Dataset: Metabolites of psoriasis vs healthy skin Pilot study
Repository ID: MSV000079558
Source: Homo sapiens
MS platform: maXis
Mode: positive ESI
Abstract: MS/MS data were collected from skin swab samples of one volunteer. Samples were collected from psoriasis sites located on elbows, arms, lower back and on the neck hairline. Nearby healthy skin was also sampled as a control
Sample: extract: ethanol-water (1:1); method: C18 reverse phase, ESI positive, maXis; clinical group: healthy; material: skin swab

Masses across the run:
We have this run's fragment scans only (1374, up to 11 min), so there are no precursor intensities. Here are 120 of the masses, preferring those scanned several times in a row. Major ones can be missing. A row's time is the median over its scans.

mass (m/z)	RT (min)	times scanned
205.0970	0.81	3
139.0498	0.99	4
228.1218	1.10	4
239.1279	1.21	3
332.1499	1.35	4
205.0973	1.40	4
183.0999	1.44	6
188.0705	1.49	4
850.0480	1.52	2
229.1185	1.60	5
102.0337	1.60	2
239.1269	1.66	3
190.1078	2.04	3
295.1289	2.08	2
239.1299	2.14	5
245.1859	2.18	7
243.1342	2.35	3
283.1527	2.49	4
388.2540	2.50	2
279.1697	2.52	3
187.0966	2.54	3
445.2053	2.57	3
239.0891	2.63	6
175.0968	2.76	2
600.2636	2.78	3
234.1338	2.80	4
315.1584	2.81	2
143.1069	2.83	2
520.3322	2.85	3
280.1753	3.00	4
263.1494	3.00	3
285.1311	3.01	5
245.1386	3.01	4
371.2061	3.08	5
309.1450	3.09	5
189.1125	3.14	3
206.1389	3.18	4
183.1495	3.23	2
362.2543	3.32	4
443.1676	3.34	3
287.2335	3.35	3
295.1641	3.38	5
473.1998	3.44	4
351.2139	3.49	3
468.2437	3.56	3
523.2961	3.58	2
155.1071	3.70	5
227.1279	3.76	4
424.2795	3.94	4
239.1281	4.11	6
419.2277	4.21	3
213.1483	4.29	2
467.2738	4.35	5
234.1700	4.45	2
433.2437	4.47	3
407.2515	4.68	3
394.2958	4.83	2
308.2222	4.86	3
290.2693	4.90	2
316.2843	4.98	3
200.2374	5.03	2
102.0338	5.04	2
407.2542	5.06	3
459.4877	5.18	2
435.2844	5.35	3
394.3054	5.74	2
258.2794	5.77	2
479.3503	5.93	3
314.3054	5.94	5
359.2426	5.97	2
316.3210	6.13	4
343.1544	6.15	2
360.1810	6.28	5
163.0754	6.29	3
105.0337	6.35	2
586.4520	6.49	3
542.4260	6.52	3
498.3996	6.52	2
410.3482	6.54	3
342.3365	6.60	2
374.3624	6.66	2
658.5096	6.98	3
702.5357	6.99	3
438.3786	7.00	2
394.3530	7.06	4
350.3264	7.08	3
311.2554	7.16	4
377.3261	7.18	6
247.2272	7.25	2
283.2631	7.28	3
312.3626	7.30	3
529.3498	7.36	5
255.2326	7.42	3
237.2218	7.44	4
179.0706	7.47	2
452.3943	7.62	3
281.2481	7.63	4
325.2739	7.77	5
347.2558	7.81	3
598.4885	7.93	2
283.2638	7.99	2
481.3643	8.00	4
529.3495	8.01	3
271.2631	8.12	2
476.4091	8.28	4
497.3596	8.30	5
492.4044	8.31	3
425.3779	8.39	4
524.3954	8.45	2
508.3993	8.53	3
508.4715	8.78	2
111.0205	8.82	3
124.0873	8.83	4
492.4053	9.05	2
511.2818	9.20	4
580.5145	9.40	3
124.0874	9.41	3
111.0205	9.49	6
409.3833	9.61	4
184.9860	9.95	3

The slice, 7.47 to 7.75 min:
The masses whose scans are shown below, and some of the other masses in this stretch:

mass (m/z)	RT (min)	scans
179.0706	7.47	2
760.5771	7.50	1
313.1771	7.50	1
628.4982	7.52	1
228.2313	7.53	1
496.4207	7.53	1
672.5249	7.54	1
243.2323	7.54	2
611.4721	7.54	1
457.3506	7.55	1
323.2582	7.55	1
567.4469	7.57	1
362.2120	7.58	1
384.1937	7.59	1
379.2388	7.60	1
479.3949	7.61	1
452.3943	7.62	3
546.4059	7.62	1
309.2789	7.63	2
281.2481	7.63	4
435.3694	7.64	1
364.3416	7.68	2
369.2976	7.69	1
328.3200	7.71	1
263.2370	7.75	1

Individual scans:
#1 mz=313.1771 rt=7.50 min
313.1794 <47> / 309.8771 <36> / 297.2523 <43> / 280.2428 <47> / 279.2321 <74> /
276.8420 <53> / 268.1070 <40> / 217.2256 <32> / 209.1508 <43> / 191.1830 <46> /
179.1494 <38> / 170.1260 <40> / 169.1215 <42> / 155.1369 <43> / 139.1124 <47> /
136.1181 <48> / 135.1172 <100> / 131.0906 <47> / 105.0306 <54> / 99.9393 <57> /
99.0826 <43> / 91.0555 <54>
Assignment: Ion formula C18H26NaO3+; adduct and structure open. This ion alone may not settle the call.

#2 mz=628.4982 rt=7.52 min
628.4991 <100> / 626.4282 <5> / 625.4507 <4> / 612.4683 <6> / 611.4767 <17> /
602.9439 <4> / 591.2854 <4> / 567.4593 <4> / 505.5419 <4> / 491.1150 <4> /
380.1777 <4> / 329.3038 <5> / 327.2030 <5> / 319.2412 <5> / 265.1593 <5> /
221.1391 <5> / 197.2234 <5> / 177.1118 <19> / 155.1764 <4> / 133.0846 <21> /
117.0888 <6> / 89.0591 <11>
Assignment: Best ion formula, uncertain: C32H70NO10+.

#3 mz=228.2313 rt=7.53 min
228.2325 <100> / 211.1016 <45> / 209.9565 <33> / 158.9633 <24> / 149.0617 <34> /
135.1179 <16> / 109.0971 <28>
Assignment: Best ion formula, uncertain: C14H30NO+. A better scan would help confirm this. Much of the strong signal is not assigned to this ion.

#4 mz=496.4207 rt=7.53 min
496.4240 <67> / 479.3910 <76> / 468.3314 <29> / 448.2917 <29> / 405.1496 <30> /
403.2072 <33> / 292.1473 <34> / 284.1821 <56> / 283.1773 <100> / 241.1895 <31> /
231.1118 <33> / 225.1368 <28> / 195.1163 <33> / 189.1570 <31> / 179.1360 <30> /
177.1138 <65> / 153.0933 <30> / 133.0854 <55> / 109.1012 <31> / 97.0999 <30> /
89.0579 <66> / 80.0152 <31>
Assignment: By mass alone: 109.1012 C8H13+. No confident formula. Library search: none.

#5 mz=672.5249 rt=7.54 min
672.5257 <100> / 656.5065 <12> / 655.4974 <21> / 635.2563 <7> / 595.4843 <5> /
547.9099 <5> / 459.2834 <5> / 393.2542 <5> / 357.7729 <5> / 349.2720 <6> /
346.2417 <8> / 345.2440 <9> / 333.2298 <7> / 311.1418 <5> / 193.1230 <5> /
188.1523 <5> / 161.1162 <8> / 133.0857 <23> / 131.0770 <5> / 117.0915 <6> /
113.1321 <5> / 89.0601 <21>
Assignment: Best ion formula, uncertain: C34H74NO11+. This spectrum alone may not be enough to confirm it.

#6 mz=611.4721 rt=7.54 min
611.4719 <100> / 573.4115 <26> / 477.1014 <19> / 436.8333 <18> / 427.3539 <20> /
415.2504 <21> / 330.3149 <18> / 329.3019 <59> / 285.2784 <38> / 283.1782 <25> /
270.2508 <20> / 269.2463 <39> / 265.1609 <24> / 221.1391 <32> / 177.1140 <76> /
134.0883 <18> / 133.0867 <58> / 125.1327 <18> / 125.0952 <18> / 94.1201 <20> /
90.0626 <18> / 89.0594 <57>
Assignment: Best ion formula, uncertain: C32H67O10+.

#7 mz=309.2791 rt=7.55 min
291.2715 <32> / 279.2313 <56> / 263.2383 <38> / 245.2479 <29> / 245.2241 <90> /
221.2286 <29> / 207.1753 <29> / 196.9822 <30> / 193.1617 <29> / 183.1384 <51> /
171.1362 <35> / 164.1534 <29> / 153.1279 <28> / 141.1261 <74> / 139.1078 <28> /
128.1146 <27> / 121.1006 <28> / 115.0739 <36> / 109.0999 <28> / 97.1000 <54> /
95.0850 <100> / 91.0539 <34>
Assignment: Tentatively the lipid FA 18:2 ethyl ester (C20H36O2, [M+H]+).

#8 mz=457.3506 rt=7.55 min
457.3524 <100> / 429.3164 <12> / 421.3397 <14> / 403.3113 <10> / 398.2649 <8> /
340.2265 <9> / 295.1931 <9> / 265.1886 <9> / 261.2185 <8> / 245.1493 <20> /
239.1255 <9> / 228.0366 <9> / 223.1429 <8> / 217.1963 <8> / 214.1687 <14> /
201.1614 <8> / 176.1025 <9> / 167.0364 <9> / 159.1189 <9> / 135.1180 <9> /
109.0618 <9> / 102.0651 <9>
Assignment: Best ion formula, uncertain: C24H50NaO6+. This ion alone may not settle the call.

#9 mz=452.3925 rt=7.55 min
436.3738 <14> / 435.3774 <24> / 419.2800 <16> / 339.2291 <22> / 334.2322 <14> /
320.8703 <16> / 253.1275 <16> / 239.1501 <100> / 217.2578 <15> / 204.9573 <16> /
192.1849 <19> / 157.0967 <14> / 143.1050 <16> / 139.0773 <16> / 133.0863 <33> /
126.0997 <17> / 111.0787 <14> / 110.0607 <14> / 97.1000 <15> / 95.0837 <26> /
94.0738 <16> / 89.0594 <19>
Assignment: By mass alone: 133.0863 C6H13O3+, 110.0607 C6H8NO+, 89.0594 C4H9O2+. Possible markers: 133.0863 (polyethylene glycol unit), 89.0594 (polyethylene glycol unit). No confident formula. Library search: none.

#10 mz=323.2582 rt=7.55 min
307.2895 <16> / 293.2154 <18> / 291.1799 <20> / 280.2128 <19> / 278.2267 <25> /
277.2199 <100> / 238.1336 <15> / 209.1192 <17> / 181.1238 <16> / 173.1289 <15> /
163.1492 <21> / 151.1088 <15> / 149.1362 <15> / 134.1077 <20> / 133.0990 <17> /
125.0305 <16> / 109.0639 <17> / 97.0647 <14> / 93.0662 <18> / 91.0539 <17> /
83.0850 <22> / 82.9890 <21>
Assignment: Best ion formula, uncertain: C20H35O3+. Much of the strong signal is not assigned to this ion.

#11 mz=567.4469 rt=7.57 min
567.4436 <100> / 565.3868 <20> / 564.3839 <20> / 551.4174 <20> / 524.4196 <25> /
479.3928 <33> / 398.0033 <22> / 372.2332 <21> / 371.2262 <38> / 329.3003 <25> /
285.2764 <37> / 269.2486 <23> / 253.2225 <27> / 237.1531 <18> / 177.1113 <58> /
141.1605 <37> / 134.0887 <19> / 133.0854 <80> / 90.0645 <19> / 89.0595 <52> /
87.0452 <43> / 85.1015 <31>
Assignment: C30H63O9+; most likely C30H62O9 as [M+H]+. No structure assigned.

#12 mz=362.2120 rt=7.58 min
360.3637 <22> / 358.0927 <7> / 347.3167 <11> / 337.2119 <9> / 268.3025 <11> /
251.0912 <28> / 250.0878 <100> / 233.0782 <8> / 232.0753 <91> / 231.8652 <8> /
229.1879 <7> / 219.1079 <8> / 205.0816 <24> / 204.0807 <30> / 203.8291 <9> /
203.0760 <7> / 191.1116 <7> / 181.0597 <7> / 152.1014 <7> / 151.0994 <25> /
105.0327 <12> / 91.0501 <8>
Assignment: Ion formula C24H28NO2+; adduct and structure open.

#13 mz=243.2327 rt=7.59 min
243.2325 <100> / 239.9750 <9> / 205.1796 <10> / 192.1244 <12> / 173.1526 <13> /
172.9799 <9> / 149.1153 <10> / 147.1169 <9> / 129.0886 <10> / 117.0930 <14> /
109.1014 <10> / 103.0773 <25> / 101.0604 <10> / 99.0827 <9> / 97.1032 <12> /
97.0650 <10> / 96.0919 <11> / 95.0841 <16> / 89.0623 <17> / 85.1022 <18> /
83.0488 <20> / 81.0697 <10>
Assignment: Best ion formula, uncertain: C15H31O2+.

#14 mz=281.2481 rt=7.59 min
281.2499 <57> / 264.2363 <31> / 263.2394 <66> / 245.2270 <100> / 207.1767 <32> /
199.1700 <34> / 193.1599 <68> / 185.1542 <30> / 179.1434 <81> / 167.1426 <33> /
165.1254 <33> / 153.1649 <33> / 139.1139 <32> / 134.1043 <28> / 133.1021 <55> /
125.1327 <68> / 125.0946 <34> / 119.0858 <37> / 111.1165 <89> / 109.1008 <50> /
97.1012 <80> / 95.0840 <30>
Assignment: Losses from the precursor: 2 H2O to 245.2270. Tentative formulas, best first: C18H33O2+, score 0.92. If C18H33O2+: peaks explained: 245.2270 C18H29+, 199.1700 C12H23O2+, 185.1542 C11H21O2+, 179.1434 C12H19O+, 167.1426 C11H19O+, 133.1021 C10H13+, 125.1327 C9H17+, 119.0858 C9H11+, 111.1165 C8H15+, 109.1008 C8H13+, 97.1012 C7H13+. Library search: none.

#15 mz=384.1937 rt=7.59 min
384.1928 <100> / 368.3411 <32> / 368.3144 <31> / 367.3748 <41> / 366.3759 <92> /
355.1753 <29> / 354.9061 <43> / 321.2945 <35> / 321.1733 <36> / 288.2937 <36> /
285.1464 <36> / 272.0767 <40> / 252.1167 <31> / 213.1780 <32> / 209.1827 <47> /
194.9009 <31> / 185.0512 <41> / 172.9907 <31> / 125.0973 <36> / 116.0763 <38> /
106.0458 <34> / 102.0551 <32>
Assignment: Ion formula C24H27NNaO2+; adduct and structure open. This ion alone may not settle the call. Much of the strong signal is not assigned to this ion.

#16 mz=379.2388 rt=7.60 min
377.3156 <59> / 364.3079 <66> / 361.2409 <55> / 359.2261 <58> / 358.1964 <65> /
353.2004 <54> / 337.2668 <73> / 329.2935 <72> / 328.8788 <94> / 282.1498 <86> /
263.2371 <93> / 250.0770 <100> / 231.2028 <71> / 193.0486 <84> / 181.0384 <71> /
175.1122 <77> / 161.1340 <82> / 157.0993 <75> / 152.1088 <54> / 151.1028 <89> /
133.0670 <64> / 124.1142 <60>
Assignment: Ion formula C24H31N2O2+; adduct and structure open. A better scan would help confirm this. Much of the strong signal is not assigned to this ion.

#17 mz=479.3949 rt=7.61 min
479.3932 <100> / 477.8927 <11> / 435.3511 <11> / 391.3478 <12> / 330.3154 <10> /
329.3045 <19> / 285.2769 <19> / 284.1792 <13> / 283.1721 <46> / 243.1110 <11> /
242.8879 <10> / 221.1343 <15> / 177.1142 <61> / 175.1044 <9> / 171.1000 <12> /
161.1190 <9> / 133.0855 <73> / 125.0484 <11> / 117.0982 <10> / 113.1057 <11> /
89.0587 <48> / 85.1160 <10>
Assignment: C26H55O7+; most likely C26H54O7 as [M+H]+. No structure assigned.

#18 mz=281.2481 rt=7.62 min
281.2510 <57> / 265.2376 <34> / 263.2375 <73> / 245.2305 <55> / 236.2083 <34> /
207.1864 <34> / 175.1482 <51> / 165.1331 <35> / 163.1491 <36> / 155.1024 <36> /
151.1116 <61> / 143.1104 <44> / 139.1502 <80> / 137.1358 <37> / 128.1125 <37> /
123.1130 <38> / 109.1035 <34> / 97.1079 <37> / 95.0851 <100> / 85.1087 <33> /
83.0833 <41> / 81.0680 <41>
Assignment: Losses from the precursor: H2O to 263.2375. By mass alone: 151.1116 C10H15O+, 95.0851 C7H11+. No confident formula. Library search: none.

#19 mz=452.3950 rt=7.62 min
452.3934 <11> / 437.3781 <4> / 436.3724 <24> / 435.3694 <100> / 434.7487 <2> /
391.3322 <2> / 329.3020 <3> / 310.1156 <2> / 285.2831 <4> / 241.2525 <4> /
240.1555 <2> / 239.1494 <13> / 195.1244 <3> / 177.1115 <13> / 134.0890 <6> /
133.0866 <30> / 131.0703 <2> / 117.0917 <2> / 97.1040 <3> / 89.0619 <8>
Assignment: Tentatively CCCCCCCCCCCCCCOCCOCCOCCOCCOCCO or a related isomer (C24H50O6, [M+NH4]+). Class: Organooxygen compounds.
Peak formulas, by exact mass:
- 452.3934 C24H54NO6+ (precursor)
- 435.3694 C24H51O6+ (NH3 lost)
- 239.1494 C10H23O6+

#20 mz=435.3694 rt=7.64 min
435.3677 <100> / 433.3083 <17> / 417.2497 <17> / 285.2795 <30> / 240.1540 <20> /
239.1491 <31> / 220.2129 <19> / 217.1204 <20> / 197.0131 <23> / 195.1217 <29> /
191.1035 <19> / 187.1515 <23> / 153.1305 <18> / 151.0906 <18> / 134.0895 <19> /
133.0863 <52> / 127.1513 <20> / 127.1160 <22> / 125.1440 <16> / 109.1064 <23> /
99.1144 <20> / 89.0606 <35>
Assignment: Comes out with scan 19, and together they fit one molecule, C24H50O6, as [M+NH4]+ there and [M+H]+ here. The ion is then C24H51O6+.

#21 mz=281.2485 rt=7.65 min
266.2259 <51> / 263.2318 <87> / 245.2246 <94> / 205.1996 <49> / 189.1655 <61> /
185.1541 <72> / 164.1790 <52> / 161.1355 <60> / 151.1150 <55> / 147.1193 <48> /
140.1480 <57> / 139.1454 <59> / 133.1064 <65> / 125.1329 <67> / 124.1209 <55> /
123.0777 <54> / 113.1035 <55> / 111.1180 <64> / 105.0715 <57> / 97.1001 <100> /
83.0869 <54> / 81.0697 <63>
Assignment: Ion formula C18H33O2+; adduct and structure open. Much of the strong signal is not assigned to this ion.

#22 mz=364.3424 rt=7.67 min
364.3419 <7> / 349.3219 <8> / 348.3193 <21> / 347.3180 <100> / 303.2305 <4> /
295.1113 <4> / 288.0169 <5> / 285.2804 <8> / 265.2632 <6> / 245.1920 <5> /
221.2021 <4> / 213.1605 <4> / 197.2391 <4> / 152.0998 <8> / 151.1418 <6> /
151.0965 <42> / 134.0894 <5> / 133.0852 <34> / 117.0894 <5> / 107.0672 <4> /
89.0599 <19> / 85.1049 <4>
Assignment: Best ion formula, uncertain: C20H46NO4+. A better scan would help confirm this.

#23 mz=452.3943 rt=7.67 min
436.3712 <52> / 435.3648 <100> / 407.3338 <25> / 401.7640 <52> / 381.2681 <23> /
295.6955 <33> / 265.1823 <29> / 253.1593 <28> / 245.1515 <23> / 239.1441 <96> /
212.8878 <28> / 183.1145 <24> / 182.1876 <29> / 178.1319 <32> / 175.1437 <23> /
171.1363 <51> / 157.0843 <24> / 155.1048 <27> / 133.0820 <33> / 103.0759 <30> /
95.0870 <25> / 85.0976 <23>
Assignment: Best ion formula, uncertain: C24H54NO6+. Much of the strong signal is not assigned to this ion.

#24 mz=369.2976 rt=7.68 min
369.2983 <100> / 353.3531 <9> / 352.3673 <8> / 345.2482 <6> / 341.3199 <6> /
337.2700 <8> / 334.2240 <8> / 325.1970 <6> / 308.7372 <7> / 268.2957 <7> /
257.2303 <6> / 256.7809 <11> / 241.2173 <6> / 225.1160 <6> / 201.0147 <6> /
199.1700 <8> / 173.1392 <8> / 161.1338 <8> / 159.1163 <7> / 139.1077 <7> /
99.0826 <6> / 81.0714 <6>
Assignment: Best ion formula, uncertain: C20H42NaO4+. This ion alone may not settle the call.

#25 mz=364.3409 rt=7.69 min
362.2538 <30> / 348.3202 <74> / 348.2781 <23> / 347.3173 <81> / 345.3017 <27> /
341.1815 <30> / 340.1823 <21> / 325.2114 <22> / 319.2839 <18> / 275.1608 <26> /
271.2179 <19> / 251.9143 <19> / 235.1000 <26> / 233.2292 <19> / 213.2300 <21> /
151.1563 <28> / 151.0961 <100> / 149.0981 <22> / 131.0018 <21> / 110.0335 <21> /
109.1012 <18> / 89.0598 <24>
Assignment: Best ion formula, uncertain: C20H46NO4+. A better scan would help confirm this. Much of the strong signal is not assigned to this ion.

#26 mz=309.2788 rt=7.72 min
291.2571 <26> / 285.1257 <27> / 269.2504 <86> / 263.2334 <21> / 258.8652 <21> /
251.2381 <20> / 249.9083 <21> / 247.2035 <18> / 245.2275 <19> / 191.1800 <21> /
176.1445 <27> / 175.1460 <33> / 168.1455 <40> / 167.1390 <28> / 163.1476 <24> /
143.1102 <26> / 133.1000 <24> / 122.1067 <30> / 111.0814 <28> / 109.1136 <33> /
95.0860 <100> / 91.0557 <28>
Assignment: C20H37O2+; most likely C20H36O2 as [M+H]+. No structure assigned. Much of the strong signal is not assigned to this ion.

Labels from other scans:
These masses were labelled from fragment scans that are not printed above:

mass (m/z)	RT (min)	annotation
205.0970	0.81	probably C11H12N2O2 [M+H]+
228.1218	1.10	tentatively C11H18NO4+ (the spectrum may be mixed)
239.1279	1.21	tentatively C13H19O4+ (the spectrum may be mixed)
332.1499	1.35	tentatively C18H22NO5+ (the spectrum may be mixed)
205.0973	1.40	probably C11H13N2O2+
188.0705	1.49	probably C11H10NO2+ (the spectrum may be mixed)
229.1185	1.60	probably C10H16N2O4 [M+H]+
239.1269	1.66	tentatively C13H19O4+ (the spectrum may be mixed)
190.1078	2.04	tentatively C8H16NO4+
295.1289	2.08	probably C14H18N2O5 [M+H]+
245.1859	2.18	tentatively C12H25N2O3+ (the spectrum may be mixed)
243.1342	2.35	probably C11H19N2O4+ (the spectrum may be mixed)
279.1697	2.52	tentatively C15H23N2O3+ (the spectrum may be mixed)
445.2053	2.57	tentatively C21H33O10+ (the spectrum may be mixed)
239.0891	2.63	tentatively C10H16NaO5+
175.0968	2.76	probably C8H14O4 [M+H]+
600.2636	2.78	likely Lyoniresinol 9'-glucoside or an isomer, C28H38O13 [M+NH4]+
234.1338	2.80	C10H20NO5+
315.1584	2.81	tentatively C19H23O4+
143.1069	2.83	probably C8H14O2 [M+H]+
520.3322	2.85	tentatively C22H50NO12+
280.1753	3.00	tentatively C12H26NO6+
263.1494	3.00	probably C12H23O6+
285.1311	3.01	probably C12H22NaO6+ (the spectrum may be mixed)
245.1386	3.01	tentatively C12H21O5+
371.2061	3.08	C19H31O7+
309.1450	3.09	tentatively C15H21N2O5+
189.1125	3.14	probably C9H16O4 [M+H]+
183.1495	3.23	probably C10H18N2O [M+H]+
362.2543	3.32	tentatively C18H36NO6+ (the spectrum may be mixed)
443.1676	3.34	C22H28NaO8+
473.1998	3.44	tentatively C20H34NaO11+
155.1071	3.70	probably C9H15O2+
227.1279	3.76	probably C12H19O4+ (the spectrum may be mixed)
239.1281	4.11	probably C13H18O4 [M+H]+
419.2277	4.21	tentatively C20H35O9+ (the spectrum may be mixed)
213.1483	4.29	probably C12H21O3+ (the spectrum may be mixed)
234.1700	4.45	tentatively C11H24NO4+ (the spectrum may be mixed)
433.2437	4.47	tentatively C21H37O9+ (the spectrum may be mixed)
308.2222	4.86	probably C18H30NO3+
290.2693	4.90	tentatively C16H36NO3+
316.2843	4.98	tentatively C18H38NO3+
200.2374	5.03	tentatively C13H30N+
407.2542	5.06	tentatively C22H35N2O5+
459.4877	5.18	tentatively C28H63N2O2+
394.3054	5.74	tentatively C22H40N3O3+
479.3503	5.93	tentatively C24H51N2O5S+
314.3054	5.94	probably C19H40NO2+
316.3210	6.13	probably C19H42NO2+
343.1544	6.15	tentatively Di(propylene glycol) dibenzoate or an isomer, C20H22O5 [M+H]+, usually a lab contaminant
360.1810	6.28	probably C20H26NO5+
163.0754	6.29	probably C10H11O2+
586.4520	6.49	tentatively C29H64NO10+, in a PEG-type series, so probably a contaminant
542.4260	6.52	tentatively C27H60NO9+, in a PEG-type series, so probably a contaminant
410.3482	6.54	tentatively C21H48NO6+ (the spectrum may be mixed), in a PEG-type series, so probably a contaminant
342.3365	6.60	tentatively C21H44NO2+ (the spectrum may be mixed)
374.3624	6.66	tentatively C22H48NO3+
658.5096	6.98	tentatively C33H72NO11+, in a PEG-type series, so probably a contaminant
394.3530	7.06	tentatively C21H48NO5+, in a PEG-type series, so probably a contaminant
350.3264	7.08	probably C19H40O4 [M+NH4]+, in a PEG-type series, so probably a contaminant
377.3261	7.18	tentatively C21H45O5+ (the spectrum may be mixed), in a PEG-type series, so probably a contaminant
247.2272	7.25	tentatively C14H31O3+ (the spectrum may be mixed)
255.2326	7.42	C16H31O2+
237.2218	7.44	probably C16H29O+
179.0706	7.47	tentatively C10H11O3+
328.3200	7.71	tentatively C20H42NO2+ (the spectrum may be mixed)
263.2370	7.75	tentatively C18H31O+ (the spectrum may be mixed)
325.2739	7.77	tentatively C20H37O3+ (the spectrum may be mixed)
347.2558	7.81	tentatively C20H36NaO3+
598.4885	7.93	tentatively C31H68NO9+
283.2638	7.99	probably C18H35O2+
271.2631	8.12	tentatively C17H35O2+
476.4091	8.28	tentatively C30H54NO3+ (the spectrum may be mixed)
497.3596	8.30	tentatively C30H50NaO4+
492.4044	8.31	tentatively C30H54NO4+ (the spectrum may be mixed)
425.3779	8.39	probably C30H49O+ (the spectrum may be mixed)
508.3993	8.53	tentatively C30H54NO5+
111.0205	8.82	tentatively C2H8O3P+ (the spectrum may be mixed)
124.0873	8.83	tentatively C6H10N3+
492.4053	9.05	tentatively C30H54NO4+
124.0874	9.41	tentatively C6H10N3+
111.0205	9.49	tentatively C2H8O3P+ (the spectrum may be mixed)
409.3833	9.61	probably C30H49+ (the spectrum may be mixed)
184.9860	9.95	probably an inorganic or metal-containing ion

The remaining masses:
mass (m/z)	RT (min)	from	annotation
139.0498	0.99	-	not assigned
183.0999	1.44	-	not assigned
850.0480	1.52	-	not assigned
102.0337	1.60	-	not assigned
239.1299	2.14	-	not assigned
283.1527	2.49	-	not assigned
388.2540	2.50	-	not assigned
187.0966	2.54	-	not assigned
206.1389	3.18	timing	probably [M+NH4]+ of the molecule that gives 189.1125 (C9H16O4)
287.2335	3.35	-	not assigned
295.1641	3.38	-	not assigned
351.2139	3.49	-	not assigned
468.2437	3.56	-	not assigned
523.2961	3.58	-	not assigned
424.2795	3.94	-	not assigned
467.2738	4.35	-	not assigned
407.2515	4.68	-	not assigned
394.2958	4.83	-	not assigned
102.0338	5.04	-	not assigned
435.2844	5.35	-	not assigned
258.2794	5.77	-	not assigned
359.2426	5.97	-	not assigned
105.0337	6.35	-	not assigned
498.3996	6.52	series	likely an ethoxylated polymer, one of a series 44.026 Da apart in neutral mass
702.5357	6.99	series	likely an ethoxylated polymer, one of a series 44.026 Da apart in neutral mass
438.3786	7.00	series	likely an ethoxylated polymer, one of a series 44.026 Da apart in neutral mass
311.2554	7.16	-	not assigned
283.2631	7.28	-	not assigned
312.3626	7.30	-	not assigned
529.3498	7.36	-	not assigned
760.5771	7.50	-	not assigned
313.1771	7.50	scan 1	probably C18H26NaO3+
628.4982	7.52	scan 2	tentatively C32H70NO10+
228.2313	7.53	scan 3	tentatively C14H30NO+ (the spectrum may be mixed)
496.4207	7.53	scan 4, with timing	probably [M+NH4]+ of the molecule that gives 479.3949 (C26H54O7)
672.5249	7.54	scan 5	tentatively C34H74NO11+
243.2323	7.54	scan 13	tentatively C15H31O2+
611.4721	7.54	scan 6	tentatively C32H67O10+
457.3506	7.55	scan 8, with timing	probably [M+Na]+ of the molecule that gives 452.3943 (tentatively CCCCCCCCCCCCCCOCCOCCOCCOCCOCCO or an isomer), usually a lab contaminant
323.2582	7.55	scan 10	tentatively C20H35O3+ (the spectrum may be mixed)
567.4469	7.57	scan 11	probably C30H62O9 [M+H]+
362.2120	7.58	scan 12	probably C24H28NO2+
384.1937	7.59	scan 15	probably C24H27NNaO2+ (the spectrum may be mixed)
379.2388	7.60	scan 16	probably C24H31N2O2+ (the spectrum may be mixed)
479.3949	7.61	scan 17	probably C26H54O7 [M+H]+
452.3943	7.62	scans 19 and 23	tentatively CCCCCCCCCCCCCCOCCOCCOCCOCCOCCO or an isomer, C24H50O6 [M+NH4]+, usually a lab contaminant
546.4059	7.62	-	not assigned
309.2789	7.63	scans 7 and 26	tentatively FA 18:2 ethyl ester, C20H36O2 [M+H]+
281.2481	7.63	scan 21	probably C18H33O2+ (the spectrum may be mixed)
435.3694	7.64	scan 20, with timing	probably [M+H]+ of the molecule that gives 452.3943 (tentatively CCCCCCCCCCCCCCOCCOCCOCCOCCOCCO or an isomer), usually a lab contaminant
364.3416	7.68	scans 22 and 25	tentatively C20H46NO4+
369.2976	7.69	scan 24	tentatively C20H42NaO4+
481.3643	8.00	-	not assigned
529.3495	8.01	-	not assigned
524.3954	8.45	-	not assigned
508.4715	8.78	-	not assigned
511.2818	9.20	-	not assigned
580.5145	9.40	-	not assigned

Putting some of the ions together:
- At 3.14 min, 2 masses probably come from one molecule, C9H16O4: 189.1125 [M+H]+ and 206.1389 [M+NH4]+.
- At 7.61 min, 2 masses probably come from one molecule, C26H54O7: 479.3949 [M+H]+ and 496.4207 [M+NH4]+.
- At 7.62 min, 3 masses probably come from one molecule, tentatively CCCCCCCCCCCCCCOCCOCCOCCOCCOCCO or an isomer (C24H50O6), usually a lab contaminant: 452.3943 [M+NH4]+, 435.3694 [M+H]+ and 457.3506 [M+Na]+.